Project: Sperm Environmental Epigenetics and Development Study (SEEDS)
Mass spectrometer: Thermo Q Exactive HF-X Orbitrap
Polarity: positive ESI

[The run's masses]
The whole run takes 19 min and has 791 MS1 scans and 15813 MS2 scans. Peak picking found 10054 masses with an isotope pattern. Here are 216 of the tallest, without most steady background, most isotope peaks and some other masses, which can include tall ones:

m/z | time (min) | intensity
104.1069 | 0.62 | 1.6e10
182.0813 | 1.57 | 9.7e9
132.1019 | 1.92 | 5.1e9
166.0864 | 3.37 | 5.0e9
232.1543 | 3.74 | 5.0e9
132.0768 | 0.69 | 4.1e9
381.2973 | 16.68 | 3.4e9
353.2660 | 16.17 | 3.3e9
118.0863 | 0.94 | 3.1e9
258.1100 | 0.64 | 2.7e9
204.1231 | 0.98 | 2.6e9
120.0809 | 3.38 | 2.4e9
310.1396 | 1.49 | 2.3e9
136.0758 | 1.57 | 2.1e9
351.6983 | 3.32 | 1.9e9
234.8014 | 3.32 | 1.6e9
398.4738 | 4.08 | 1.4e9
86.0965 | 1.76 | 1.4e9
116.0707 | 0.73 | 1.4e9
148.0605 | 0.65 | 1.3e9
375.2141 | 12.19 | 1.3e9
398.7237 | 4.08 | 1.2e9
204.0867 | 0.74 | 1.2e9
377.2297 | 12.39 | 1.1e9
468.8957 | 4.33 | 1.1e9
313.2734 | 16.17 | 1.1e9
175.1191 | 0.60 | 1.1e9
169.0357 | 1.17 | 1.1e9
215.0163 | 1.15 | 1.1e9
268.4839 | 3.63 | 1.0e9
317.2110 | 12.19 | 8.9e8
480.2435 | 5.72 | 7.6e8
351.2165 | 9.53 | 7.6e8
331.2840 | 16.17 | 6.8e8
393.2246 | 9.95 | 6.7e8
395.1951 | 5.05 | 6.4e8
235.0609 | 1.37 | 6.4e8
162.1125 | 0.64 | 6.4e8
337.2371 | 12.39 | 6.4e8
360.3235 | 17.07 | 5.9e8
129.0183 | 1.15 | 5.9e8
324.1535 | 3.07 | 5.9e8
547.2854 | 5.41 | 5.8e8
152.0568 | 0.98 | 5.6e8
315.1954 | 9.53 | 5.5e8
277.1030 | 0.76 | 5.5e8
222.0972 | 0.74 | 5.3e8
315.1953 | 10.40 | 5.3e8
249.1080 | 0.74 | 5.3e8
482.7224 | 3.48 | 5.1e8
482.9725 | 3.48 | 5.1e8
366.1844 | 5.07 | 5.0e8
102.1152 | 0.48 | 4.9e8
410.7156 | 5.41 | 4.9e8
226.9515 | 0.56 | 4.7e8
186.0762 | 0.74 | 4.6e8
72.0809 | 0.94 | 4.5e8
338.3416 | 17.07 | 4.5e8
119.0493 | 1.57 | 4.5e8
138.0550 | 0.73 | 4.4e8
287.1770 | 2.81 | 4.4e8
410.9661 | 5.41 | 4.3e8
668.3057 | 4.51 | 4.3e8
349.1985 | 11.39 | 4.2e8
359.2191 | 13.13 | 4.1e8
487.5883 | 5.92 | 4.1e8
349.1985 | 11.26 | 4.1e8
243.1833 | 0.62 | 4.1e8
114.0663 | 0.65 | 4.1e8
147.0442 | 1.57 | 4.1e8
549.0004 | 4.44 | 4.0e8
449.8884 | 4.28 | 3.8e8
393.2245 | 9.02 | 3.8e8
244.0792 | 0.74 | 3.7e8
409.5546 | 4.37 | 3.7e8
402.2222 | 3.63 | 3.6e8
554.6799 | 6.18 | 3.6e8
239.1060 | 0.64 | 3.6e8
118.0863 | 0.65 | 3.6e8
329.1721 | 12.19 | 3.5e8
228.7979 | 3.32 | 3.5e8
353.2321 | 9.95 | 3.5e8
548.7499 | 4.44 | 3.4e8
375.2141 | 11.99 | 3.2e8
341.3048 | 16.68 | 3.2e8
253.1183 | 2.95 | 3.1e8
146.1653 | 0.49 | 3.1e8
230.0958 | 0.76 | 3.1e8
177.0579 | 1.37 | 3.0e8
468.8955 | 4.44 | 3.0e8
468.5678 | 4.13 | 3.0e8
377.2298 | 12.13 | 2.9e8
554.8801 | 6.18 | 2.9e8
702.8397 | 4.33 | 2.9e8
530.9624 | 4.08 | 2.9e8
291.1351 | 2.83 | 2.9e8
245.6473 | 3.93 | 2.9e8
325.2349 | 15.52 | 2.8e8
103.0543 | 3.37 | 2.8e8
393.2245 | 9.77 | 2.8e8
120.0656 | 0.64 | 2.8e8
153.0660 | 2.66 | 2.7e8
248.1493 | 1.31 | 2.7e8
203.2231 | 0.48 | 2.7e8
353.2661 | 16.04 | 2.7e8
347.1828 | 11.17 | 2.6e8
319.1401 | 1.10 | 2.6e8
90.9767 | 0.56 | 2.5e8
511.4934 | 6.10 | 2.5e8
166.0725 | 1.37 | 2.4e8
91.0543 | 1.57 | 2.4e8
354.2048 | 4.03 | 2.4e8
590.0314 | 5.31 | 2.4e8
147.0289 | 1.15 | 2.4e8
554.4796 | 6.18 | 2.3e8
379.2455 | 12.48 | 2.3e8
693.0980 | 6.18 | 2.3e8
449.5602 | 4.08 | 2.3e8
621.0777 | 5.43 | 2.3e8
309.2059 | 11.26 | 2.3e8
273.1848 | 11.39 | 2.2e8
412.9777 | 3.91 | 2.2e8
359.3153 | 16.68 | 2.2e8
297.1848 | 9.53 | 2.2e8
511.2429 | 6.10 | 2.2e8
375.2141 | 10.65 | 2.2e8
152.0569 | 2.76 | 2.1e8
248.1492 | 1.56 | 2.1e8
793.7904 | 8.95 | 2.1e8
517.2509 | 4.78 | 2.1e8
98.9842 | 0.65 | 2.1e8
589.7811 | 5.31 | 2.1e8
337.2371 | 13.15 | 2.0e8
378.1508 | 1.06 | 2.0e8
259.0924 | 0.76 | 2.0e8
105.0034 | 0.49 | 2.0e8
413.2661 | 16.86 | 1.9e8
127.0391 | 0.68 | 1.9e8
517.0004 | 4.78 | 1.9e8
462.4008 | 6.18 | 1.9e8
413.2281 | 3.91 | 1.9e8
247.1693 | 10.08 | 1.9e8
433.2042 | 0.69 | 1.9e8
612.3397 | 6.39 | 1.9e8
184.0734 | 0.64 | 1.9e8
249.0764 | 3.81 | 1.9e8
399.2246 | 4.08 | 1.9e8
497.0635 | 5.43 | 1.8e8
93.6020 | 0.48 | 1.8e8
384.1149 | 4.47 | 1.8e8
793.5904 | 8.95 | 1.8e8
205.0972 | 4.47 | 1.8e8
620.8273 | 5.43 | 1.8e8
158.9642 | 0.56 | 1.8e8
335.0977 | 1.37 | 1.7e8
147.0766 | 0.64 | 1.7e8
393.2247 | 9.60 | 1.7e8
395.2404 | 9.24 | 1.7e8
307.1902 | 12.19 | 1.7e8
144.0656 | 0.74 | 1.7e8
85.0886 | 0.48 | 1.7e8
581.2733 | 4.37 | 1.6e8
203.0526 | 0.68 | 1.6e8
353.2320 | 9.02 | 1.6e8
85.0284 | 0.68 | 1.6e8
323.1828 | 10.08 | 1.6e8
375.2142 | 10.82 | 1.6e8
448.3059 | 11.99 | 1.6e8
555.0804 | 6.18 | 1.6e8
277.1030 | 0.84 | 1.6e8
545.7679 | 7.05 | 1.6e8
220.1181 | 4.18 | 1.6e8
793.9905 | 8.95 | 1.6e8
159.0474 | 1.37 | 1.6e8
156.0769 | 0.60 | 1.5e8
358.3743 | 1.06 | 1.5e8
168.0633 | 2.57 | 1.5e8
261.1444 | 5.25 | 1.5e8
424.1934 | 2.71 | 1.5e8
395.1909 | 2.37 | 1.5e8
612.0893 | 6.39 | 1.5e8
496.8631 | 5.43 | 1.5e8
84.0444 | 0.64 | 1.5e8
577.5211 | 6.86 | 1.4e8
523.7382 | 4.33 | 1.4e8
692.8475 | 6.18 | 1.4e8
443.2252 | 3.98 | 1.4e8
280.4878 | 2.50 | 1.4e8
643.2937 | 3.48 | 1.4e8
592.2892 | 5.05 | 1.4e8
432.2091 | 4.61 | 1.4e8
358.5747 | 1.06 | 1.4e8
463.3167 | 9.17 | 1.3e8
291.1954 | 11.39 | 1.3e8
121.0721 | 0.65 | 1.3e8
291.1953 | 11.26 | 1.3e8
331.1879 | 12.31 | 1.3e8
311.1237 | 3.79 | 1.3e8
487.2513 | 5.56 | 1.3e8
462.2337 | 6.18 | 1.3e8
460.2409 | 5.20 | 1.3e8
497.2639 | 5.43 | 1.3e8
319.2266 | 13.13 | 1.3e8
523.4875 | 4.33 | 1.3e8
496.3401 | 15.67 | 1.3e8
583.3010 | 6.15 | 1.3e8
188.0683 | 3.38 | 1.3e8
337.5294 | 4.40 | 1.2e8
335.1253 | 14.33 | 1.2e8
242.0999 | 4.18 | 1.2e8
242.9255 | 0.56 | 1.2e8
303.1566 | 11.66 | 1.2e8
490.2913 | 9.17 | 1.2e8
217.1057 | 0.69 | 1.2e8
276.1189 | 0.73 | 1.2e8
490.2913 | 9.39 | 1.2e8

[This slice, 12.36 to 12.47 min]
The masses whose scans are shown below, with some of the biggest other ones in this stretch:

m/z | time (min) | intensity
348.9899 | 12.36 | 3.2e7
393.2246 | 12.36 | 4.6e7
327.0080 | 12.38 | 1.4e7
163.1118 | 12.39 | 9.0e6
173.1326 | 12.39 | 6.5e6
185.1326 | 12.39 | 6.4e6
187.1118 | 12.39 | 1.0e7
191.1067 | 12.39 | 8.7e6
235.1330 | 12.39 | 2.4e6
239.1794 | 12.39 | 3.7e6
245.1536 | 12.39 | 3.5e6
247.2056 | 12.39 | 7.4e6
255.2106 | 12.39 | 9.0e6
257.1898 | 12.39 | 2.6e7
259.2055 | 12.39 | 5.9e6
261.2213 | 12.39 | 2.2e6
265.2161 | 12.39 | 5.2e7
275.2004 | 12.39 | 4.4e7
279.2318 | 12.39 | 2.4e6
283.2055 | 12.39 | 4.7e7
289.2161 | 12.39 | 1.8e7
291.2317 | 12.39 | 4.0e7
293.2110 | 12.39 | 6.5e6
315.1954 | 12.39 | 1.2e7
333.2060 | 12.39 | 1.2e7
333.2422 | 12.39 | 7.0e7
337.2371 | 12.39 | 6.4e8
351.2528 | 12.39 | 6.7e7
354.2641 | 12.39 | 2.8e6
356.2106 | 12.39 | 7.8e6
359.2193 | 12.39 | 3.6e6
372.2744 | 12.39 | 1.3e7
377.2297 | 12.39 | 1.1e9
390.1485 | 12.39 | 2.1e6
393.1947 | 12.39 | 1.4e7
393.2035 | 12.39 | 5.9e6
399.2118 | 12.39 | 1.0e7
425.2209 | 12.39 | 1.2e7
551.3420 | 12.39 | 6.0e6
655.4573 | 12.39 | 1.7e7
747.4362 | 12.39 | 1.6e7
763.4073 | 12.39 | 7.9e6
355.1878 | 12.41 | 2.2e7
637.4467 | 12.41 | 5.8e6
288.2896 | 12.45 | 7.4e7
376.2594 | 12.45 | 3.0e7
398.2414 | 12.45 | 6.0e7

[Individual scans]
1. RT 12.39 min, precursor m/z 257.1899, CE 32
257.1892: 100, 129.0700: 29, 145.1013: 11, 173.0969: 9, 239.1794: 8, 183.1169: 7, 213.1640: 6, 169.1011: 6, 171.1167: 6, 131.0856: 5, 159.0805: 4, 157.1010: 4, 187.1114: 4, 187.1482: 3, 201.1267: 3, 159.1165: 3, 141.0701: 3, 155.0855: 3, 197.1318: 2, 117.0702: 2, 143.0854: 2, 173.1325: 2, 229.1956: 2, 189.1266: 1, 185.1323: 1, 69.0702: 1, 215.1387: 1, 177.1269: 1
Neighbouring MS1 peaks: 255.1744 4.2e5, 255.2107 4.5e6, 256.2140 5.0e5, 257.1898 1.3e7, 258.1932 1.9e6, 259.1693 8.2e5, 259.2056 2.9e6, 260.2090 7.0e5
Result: Composition C18H25O+; not identified further. Confidence 1.00.
Peak assignments:
117.0702 C9H9+
129.0700 C10H9+
131.0856 C10H11+
141.0701 C11H9+
143.0854 C11H11+
145.1013 C11H13+
155.0855 C12H11+
157.1010 C12H13+
159.0805 C11H11O+ (loss of C7H14)
159.1165 C12H15+ (loss of C6H10O)
169.1011 C13H13+ (loss of C5H12O)
171.1167 C13H15+ (loss of C5H10O)
173.0969 C12H13O+ (loss of C6H12)
173.1325 C13H17+ (loss of C5H8O)
183.1169 C14H15+ (loss of C4H10O)
187.1114 C13H15O+ (loss of C5H10)
187.1482 C14H19+ (loss of C4H6O)
197.1318 C15H17+ (loss of C3H8O)
201.1267 C14H17O+ (loss of C4H8)
213.1640 C16H21+ (loss of C2H4O)
229.1956 C17H25+ (loss of CO)
239.1794 C18H23+ (loss of H2O)
257.1892 precursor

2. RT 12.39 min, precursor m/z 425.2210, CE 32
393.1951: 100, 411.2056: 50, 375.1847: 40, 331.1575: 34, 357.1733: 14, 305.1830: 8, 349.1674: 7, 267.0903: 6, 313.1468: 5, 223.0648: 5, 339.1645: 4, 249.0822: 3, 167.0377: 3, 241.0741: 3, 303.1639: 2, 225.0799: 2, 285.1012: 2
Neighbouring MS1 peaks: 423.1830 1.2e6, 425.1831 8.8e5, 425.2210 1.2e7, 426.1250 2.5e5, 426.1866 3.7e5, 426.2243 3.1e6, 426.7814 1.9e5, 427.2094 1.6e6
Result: Neutral losses: CH4O to 393.1951. Tentative formulas, best first: C19H37O8S+ 0.16.

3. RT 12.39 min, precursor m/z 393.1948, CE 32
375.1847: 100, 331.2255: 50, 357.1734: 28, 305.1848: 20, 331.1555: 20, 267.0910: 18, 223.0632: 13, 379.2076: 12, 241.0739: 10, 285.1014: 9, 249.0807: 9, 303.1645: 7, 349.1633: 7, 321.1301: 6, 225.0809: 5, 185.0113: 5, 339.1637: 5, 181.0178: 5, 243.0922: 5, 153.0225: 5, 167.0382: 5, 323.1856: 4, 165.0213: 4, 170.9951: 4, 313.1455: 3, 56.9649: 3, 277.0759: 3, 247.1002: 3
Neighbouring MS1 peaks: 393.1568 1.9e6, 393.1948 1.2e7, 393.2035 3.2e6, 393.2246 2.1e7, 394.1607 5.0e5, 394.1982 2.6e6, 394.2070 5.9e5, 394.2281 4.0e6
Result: Neutral losses: H2O to 375.1847. The spectrum may be mixed.

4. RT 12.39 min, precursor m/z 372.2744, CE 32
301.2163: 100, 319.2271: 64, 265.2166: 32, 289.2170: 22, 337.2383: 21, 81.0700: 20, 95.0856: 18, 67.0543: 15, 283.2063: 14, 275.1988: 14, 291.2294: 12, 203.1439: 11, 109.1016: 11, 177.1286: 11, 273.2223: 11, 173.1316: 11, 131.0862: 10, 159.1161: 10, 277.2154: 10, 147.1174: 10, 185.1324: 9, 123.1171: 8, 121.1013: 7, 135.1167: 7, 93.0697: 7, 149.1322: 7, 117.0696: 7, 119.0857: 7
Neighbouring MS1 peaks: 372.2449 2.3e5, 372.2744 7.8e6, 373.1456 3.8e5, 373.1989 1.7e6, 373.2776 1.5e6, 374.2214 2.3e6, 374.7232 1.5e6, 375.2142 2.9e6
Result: Ion C20H38NO5+, likely [M+NH4]+ of C20H34O5; structure open. Confidence 1.00. Likely class: Fatty Acyls.
Peak assignments:
67.0543 C5H7+
81.0700 C6H9+
93.0697 C7H9+
95.0856 C7H11+
109.1016 C8H13+
117.0696 C9H9+
119.0857 C9H11+
121.1013 C9H13+
123.1171 C9H15+
131.0862 C10H11+
135.1167 C10H15+
147.1174 C11H15+
149.1322 C11H17+
159.1161 C12H15+
177.1286 C12H17O+
185.1324 C14H17+
203.1439 C14H19O+
265.2166 C17H29O2+
273.2223 C19H29O+
283.2063 C20H27O+
289.2170 C19H29O2+
301.2163 C20H29O2+
319.2271 C20H31O3+ (loss of 2 H2O + NH3)
337.2383 C20H33O4+ (loss of H2O + NH3)

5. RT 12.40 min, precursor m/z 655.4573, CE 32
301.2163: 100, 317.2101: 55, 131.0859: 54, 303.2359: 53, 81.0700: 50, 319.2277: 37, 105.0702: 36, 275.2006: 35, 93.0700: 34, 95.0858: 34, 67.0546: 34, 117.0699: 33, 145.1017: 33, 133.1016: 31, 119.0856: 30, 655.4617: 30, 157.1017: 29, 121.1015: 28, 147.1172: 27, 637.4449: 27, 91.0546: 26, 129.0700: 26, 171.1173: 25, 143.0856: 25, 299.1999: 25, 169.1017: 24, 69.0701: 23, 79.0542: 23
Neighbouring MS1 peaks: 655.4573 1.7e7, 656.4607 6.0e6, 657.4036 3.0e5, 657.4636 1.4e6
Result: Best ion formula, uncertain: C40H63O7+. This scan alone may not settle the call. Confidence 0.81.
Peak assignments:
67.0546 C5H7+
69.0701 C5H9+
79.0542 C6H7+
81.0700 C6H9+
91.0546 C7H7+
93.0700 C7H9+
95.0858 C7H11+
105.0702 C8H9+
117.0699 C9H9+
119.0856 C9H11+
121.1015 C9H13+
129.0700 C10H9+
131.0859 C10H11+
133.1016 C10H13+
143.0856 C11H11+
145.1017 C11H13+
147.1172 C11H15+
157.1017 C12H13+
169.1017 C13H13+
171.1173 C13H15+
275.2006 C18H27O2+
299.1999 C20H27O2+
301.2163 C20H29O2+
319.2277 C20H31O3+
637.4449 C40H61O6+ (loss of H2O)
655.4617 precursor

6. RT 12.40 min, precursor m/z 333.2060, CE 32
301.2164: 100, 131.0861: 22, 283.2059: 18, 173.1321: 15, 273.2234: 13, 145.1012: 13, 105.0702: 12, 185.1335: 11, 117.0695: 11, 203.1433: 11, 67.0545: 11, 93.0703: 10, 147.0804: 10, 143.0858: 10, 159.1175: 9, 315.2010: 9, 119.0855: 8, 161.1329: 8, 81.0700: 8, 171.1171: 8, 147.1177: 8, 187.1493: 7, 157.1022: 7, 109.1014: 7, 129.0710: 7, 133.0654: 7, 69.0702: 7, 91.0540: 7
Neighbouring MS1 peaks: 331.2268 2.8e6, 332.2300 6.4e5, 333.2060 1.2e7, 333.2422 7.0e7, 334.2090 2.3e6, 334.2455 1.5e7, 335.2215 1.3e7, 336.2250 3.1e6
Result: Composition C20H29O4+; not identified further. The spectrum may be mixed.

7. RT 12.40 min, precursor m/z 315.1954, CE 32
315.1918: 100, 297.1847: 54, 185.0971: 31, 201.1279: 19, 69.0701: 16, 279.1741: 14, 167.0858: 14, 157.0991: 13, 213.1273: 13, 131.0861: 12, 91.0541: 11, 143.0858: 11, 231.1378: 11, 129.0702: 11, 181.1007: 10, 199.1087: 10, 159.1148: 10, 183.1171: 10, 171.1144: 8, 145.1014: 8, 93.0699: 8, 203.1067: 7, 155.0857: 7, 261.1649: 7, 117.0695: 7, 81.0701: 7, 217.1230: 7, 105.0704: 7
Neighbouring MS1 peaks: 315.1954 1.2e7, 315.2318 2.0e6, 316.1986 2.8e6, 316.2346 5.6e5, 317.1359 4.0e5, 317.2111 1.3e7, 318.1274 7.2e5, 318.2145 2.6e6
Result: Neutral losses: H2O to 297.1847, 2 H2O to 279.1741, 3 H2O to 261.1649. Small ions: 155.0857 C12H11+, 145.1014 C11H13+, 143.0858 C11H11+, 131.0861 C10H11+, 129.0702 C10H9+, 117.0695 C9H9+, 105.0704 C8H9+, 93.0699 C7H9+, 91.0541 C7H7+, 81.0701 C6H9+, 69.0701 C5H9+. Commonly read as 91.0541 (benzyl or tropylium), though other structures fit.

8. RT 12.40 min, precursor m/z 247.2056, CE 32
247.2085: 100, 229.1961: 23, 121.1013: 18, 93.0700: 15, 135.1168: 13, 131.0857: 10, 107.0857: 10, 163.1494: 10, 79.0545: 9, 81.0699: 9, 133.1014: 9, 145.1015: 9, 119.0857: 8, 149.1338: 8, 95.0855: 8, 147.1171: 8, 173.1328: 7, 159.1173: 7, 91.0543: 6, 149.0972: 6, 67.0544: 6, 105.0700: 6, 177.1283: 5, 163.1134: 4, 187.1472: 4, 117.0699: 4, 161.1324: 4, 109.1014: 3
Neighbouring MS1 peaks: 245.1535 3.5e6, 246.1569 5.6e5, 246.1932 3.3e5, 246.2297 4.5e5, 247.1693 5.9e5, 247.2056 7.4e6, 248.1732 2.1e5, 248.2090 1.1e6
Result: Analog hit: FA 18:3 | [M+H-H2O]+ | delta -14.0157 | -CH2. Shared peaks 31, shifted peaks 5. That gives C17H27O+. The scaffold is a hypothesis.
Peak assignments:
67.0544 C5H7+
79.0545 C6H7+
81.0699 C6H9+
91.0543 C7H7+
93.0700 C7H9+
95.0855 C7H11+
105.0700 C8H9+
107.0857 C8H11+
109.1014 C8H13+
117.0699 C9H9+
119.0857 C9H11+
121.1013 C9H13+
131.0857 C10H11+
133.1014 C10H13+
135.1168 C10H15+
145.1015 C11H13+
147.1171 C11H15+
149.0972 C10H13O+ (loss of C7H14)
159.1173 C12H15+ (loss of C5H12O)
161.1324 C12H17+ (loss of C5H10O)
173.1328 C13H17+ (loss of C4H10O)
229.1961 C17H25+ (loss of H2O)
247.2085 precursor

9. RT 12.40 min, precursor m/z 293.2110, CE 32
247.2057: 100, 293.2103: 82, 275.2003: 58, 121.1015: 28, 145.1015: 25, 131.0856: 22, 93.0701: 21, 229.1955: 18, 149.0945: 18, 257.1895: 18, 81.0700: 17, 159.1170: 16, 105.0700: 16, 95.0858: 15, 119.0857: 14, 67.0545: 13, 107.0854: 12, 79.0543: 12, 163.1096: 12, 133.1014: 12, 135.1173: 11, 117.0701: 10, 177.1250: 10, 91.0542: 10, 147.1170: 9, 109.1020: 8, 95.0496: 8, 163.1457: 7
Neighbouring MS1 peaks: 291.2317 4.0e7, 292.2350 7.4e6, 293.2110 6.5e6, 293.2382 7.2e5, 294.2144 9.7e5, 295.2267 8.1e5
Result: Composition C18H29O3+; not identified further. Confidence 1.00.
Peak assignments:
67.0545 C5H7+
79.0543 C6H7+
81.0700 C6H9+
91.0542 C7H7+
93.0701 C7H9+
95.0496 C6H7O+
95.0858 C7H11+
105.0700 C8H9+
107.0854 C8H11+
109.1020 C8H13+
117.0701 C9H9+
119.0857 C9H11+
121.1015 C9H13+
131.0856 C10H11+
133.1014 C10H13+
135.1173 C10H15+
145.1015 C11H13+
147.1170 C11H15+
159.1170 C12H15+
229.1955 C17H25+ (loss of CH2O2 + H2O)
247.2057 C17H27O+ (loss of CH2O2)
257.1895 C18H25O+ (loss of 2 H2O)
275.2003 C18H27O2+ (loss of H2O)
293.2103 precursor

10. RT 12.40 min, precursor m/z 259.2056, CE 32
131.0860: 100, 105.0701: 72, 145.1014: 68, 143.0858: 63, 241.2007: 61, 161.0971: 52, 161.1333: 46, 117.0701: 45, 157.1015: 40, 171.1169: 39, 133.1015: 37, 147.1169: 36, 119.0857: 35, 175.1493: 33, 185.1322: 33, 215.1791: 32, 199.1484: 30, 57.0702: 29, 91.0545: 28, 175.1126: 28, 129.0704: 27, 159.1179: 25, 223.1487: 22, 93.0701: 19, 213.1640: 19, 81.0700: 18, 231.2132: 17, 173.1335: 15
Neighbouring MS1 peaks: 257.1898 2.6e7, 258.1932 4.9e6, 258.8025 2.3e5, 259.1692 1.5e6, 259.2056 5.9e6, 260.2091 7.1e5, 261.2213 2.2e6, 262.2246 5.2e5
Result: Neutral losses: C2H6O to 213.1640. Tentative formulas, best first: C18H27O+ 0.78. Assuming C18H27O+: fragment formulas: 215.1791 C16H23+, 213.1640 C16H21+, 199.1484 C15H19+, 185.1322 C14H17+, 175.1126 C12H15O+, 173.1335 C13H17+, 171.1169 C13H15+, 161.1333 C12H17+, 161.0971 C11H13O+, 159.1179 C12H15+, 157.1015 C12H13+, 147.1169 C11H15+, 145.1014 C11H13+, 143.0858 C11H11+, 133.1015 C10H13+, 131.0860 C10H11+, 129.0704 C10H9+, 119.0857 C9H11+, 117.0701 C9H9+, 105.0701 C8H9+, 93.0701 C7H9+, 91.0545 C7H7+, 81.0700 C6H9+, 57.0702 C4H9+.

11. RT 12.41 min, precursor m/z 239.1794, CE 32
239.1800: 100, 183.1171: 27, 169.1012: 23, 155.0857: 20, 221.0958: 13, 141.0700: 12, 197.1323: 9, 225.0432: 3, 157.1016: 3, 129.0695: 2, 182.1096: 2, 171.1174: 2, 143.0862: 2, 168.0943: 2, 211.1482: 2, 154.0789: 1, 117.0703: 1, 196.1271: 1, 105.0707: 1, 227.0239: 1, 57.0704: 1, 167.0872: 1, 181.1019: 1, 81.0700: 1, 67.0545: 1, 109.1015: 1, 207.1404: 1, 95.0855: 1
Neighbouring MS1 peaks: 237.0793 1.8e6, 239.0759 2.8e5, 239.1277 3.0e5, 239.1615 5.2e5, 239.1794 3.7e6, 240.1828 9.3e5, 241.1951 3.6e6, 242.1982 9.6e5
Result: Composition C18H23+; not identified further. Confidence 0.98.
Peak assignments:
117.0703 C9H9+
129.0695 C10H9+
141.0700 C11H9+ (loss of C7H14)
143.0862 C11H11+ (loss of C7H12)
155.0857 C12H11+ (loss of C6H12)
157.1016 C12H13+ (loss of C6H10)
169.1012 C13H13+ (loss of C5H10)
171.1174 C13H15+ (loss of C5H8)
183.1171 C14H15+ (loss of C4H8)
197.1323 C15H17+ (loss of C3H6)
211.1482 C16H19+ (loss of C2H4)
239.1800 precursor

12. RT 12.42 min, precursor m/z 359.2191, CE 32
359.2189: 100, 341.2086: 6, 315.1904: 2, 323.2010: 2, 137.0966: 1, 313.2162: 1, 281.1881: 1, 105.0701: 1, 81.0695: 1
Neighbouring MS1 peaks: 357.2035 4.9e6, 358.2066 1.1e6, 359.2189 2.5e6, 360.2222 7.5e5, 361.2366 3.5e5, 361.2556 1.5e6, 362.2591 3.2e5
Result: Composition C20H32NaO4+; not identified further. Confidence 0.99.
Peak assignments:
81.0695 C6H9+
105.0701 C8H9+
137.0966 C9H13O+
281.1881 C18H26NaO+ (loss of C2H6O3)
341.2086 C20H30NaO3+ (loss of H2O)
359.2189 precursor
Ranked candidates for C20H32O4 [M+Na]+:
28% CC(C)=CCCC(=CCCC(C)=CCCC(=CCO)CO)C(=O)O
72% something else

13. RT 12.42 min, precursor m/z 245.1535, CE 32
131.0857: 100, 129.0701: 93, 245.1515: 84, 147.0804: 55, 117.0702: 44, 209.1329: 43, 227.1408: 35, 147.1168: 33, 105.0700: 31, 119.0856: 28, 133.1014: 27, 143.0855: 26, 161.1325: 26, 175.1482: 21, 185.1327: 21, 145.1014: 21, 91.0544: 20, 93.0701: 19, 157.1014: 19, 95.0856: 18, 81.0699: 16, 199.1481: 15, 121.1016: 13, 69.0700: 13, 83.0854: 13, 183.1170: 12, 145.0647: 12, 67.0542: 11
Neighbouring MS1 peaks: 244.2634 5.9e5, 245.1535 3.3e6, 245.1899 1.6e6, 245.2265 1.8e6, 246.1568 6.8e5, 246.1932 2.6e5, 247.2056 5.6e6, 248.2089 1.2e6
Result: Neutral losses: 2 H2O to 209.1329. Small ions: 161.1325 C12H17+, 157.1014 C12H13+, 147.1168 C11H15+, 145.1014 C11H13+, 143.0855 C11H11+, 133.1014 C10H13+, 131.0857 C10H11+, 129.0701 C10H9+, 121.1016 C9H13+, 119.0856 C9H11+, 117.0702 C9H9+, 105.0700 C8H9+, 95.0856 C7H11+, 93.0701 C7H9+, 91.0544 C7H7+, 83.0854 C6H11+, 81.0699 C6H9+, 69.0700 C5H9+, 67.0542 C5H7+. Commonly read as 91.0544 (benzyl or tropylium), though other structures fit. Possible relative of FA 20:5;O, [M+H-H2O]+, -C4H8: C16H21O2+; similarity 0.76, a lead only. The spectrum may be mixed.

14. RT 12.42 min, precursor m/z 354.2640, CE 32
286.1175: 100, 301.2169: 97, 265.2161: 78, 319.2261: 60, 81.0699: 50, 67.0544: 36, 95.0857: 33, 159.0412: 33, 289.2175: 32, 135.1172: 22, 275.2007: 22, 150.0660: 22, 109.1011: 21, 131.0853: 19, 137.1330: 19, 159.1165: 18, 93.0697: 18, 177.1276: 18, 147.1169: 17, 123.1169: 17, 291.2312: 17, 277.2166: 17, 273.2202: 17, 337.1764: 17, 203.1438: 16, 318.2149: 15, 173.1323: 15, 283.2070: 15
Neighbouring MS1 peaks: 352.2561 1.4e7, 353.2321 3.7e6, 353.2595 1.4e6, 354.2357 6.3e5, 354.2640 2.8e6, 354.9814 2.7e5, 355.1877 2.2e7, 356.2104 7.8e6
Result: Composition C20H36NO4+; not identified further. Confidence 1.00.
Peak assignments:
67.0544 C5H7+
81.0699 C6H9+
93.0697 C7H9+
95.0857 C7H11+
109.1011 C8H13+
123.1169 C9H15+
131.0853 C10H11+
135.1172 C10H15+
137.1330 C10H17+
147.1169 C11H15+
159.1165 C12H15+
173.1323 C13H17+
177.1276 C12H17O+
265.2161 C17H29O2+ (loss of C3H7NO2)
275.2007 C18H27O2+
277.2166 C18H29O2+ (loss of C2H7NO2)
289.2175 C19H29O2+
291.2312 C19H31O2+ (loss of CH5NO2)
301.2169 C20H29O2+ (loss of 2 H2O + NH3)
319.2261 C20H31O3+ (loss of H2O + NH3)

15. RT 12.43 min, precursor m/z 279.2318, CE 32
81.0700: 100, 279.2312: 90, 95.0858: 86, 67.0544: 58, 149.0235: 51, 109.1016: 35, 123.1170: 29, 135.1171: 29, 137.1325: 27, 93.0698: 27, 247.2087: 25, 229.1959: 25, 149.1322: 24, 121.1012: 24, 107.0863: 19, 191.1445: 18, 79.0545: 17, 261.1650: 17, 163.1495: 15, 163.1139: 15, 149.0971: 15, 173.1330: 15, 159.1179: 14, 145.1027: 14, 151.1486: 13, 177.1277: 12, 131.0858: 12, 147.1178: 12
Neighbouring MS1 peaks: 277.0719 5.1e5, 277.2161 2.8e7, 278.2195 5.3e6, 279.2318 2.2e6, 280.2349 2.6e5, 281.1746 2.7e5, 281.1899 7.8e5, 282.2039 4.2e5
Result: Composition C18H31O2+; not identified further. Confidence 1.00. Likely class: Fatty Acyls.
Peak assignments:
67.0544 C5H7+
79.0545 C6H7+
81.0700 C6H9+
93.0698 C7H9+
95.0858 C7H11+
107.0863 C8H11+
109.1016 C8H13+
121.1012 C9H13+
123.1170 C9H15+
131.0858 C10H11+
135.1171 C10H15+
137.1325 C10H17+
147.1178 C11H15+
149.0971 C10H13O+
149.1322 C11H17+
151.1486 C11H19+
177.1277 C12H17O+
229.1959 C17H25+
279.2312 precursor

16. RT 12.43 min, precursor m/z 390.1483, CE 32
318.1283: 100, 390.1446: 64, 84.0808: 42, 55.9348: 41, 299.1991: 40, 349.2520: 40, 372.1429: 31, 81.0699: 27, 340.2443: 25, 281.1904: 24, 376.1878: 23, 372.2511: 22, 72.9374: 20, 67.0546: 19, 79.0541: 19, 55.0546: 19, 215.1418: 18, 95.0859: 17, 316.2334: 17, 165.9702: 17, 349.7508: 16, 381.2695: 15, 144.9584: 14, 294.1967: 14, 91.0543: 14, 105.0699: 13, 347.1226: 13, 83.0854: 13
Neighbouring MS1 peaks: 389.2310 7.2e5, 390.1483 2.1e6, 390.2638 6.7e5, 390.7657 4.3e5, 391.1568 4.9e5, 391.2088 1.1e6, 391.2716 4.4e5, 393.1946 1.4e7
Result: Small ions: 105.0699 C8H9+, 95.0859 C7H11+, 91.0543 C7H7+, 84.0808 C5H10N+, 83.0854 C6H11+, 81.0699 C6H9+, 79.0541 C6H7+, 67.0546 C5H7+, 55.0546 C4H7+. Commonly read as 84.0808 (lysine or pipecolate immonium), though other structures fit.

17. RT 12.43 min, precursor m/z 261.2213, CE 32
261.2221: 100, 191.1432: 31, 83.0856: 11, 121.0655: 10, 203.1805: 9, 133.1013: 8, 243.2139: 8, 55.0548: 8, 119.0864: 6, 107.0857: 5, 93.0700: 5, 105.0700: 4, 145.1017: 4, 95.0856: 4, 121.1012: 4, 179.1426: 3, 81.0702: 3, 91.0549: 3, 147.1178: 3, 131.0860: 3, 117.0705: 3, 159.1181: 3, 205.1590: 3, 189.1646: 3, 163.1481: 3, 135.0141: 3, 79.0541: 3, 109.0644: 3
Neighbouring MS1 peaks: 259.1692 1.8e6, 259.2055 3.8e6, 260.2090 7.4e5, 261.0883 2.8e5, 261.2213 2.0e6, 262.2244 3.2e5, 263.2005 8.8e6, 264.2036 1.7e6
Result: Composition C18H29O+; not identified further. Confidence 1.00.
Peak assignments:
55.0548 C4H7+
79.0541 C6H7+
81.0702 C6H9+
83.0856 C6H11+
91.0549 C7H7+
93.0700 C7H9+
95.0856 C7H11+
105.0700 C8H9+
107.0857 C8H11+
109.0644 C7H9O+
117.0705 C9H9+
119.0864 C9H11+
121.0655 C8H9O+
121.1012 C9H13+
131.0860 C10H11+
133.1013 C10H13+
145.1017 C11H13+
147.1178 C11H15+
163.1481 C12H19+ (loss of C6H10O)
179.1426 C12H19O+ (loss of C6H10)
189.1646 C14H21+ (loss of C4H8O)
191.1432 C13H19O+ (loss of C5H10)
203.1805 C15H23+ (loss of C3H6O)
205.1590 C14H21O+ (loss of C4H8)
261.2221 precursor

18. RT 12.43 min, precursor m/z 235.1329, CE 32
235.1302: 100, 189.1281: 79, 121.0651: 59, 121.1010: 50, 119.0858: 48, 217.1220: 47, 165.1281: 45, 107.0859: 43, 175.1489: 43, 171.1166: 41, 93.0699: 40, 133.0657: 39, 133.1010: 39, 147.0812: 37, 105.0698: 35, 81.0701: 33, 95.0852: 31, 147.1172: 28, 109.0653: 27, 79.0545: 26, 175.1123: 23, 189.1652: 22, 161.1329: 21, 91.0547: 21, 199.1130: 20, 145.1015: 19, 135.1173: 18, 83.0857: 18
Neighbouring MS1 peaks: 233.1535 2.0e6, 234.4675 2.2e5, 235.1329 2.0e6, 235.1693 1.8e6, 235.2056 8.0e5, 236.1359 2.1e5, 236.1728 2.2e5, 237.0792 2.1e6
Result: Neutral losses: H2O to 217.1220, CH2O2 to 189.1281, CH2O2 + H2O to 171.1166. Tentative formulas, best first: C14H19O3+ 0.97. Assuming C14H19O3+: peaks explained: 217.1220 C14H17O2+, 189.1281 C13H17O+, 175.1123 C12H15O+, 171.1166 C13H15+, 165.1281 C11H17O+, 161.1329 C12H17+, 147.1172 C11H15+, 147.0812 C10H11O+, 145.1015 C11H13+, 135.1173 C10H15+, 133.1010 C10H13+, 133.0657 C9H9O+, 121.1010 C9H13+, 121.0651 C8H9O+, 119.0858 C9H11+, 109.0653 C7H9O+, 107.0859 C8H11+, 105.0698 C8H9+, 95.0852 C7H11+, 93.0699 C7H9+, 91.0547 C7H7+, 83.0857 C6H11+, 81.0701 C6H9+, 79.0545 C6H7+. The spectrum may be mixed.

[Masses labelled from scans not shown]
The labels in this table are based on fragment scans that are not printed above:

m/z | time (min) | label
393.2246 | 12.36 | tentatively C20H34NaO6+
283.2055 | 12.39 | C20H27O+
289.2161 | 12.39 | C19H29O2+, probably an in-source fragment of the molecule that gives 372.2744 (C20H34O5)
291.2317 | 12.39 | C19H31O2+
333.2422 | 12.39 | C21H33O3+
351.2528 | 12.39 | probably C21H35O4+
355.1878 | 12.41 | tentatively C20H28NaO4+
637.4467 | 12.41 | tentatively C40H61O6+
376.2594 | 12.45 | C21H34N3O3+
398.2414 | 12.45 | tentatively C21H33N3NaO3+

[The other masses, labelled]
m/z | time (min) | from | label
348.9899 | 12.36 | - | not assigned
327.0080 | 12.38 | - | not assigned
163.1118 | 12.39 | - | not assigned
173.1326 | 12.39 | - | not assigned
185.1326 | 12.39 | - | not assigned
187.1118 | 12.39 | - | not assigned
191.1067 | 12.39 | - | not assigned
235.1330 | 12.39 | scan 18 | not assigned
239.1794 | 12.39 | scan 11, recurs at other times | C18H23+ (perhaps background, or a peak's tail)
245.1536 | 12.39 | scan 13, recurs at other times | not assigned (perhaps background, or a peak's tail)
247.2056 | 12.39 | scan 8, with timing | C17H27O+, probably an in-source fragment of the molecule that gives 293.2110 (C18H28O3)
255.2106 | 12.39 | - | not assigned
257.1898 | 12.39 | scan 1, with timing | probably [M+H-2H2O]+ of the molecule that gives 293.2110 (C18H28O3)
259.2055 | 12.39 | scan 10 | not assigned
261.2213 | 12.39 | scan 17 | C18H29O+
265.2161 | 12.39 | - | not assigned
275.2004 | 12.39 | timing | probably [M+H-H2O]+ of the molecule that gives 293.2110 (C18H28O3)
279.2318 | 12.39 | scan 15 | C18H31O2+
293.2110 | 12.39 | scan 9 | C18H29O3+, which with 275.2004, 257.1898 and 247.2056 fits [M+H]+ of C18H28O3
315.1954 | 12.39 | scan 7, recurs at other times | not assigned (perhaps background, or a peak's tail)
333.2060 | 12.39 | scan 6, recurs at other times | probably C20H29O4+ (the spectrum may be mixed) (perhaps background, or a peak's tail)
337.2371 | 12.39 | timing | probably [M+H-H2O]+ of the molecule that gives 372.2744 (C20H34O5)
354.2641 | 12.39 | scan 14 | C20H36NO4+
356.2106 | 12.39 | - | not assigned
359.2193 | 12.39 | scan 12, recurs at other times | C20H32NaO4+ (perhaps background, or a peak's tail)
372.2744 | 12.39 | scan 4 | probably C20H34O5 [M+NH4]+
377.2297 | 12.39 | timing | probably [M+Na]+ of the molecule that gives 372.2744 (C20H34O5)
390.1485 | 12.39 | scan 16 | not assigned
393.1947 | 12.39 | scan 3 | not assigned
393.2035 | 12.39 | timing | probably [M+K]+ of the molecule that gives 372.2744 (C20H34O5)
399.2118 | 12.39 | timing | probably [M+2Na-H]+ of the molecule that gives 372.2744 (C20H34O5)
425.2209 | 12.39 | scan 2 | not assigned
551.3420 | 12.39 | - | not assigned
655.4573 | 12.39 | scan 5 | tentatively C40H63O7+
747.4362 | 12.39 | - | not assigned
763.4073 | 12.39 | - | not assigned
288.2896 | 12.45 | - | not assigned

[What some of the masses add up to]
- At 12.39 min, 6 masses probably come from one molecule, C20H34O5: 372.2744 [M+NH4]+, 377.2297 [M+Na]+, 393.2035 [M+K]+, 337.2371 [M+H-H2O]+, 399.2118 [M+2Na-H]+ and 289.2161 fragment.
- At 12.39 min, 4 masses probably come from one molecule, C18H28O3: 293.2110 [M+H]+, 275.2004 [M+H-H2O]+, 257.1898 [M+H-2H2O]+ and 247.2056 fragment.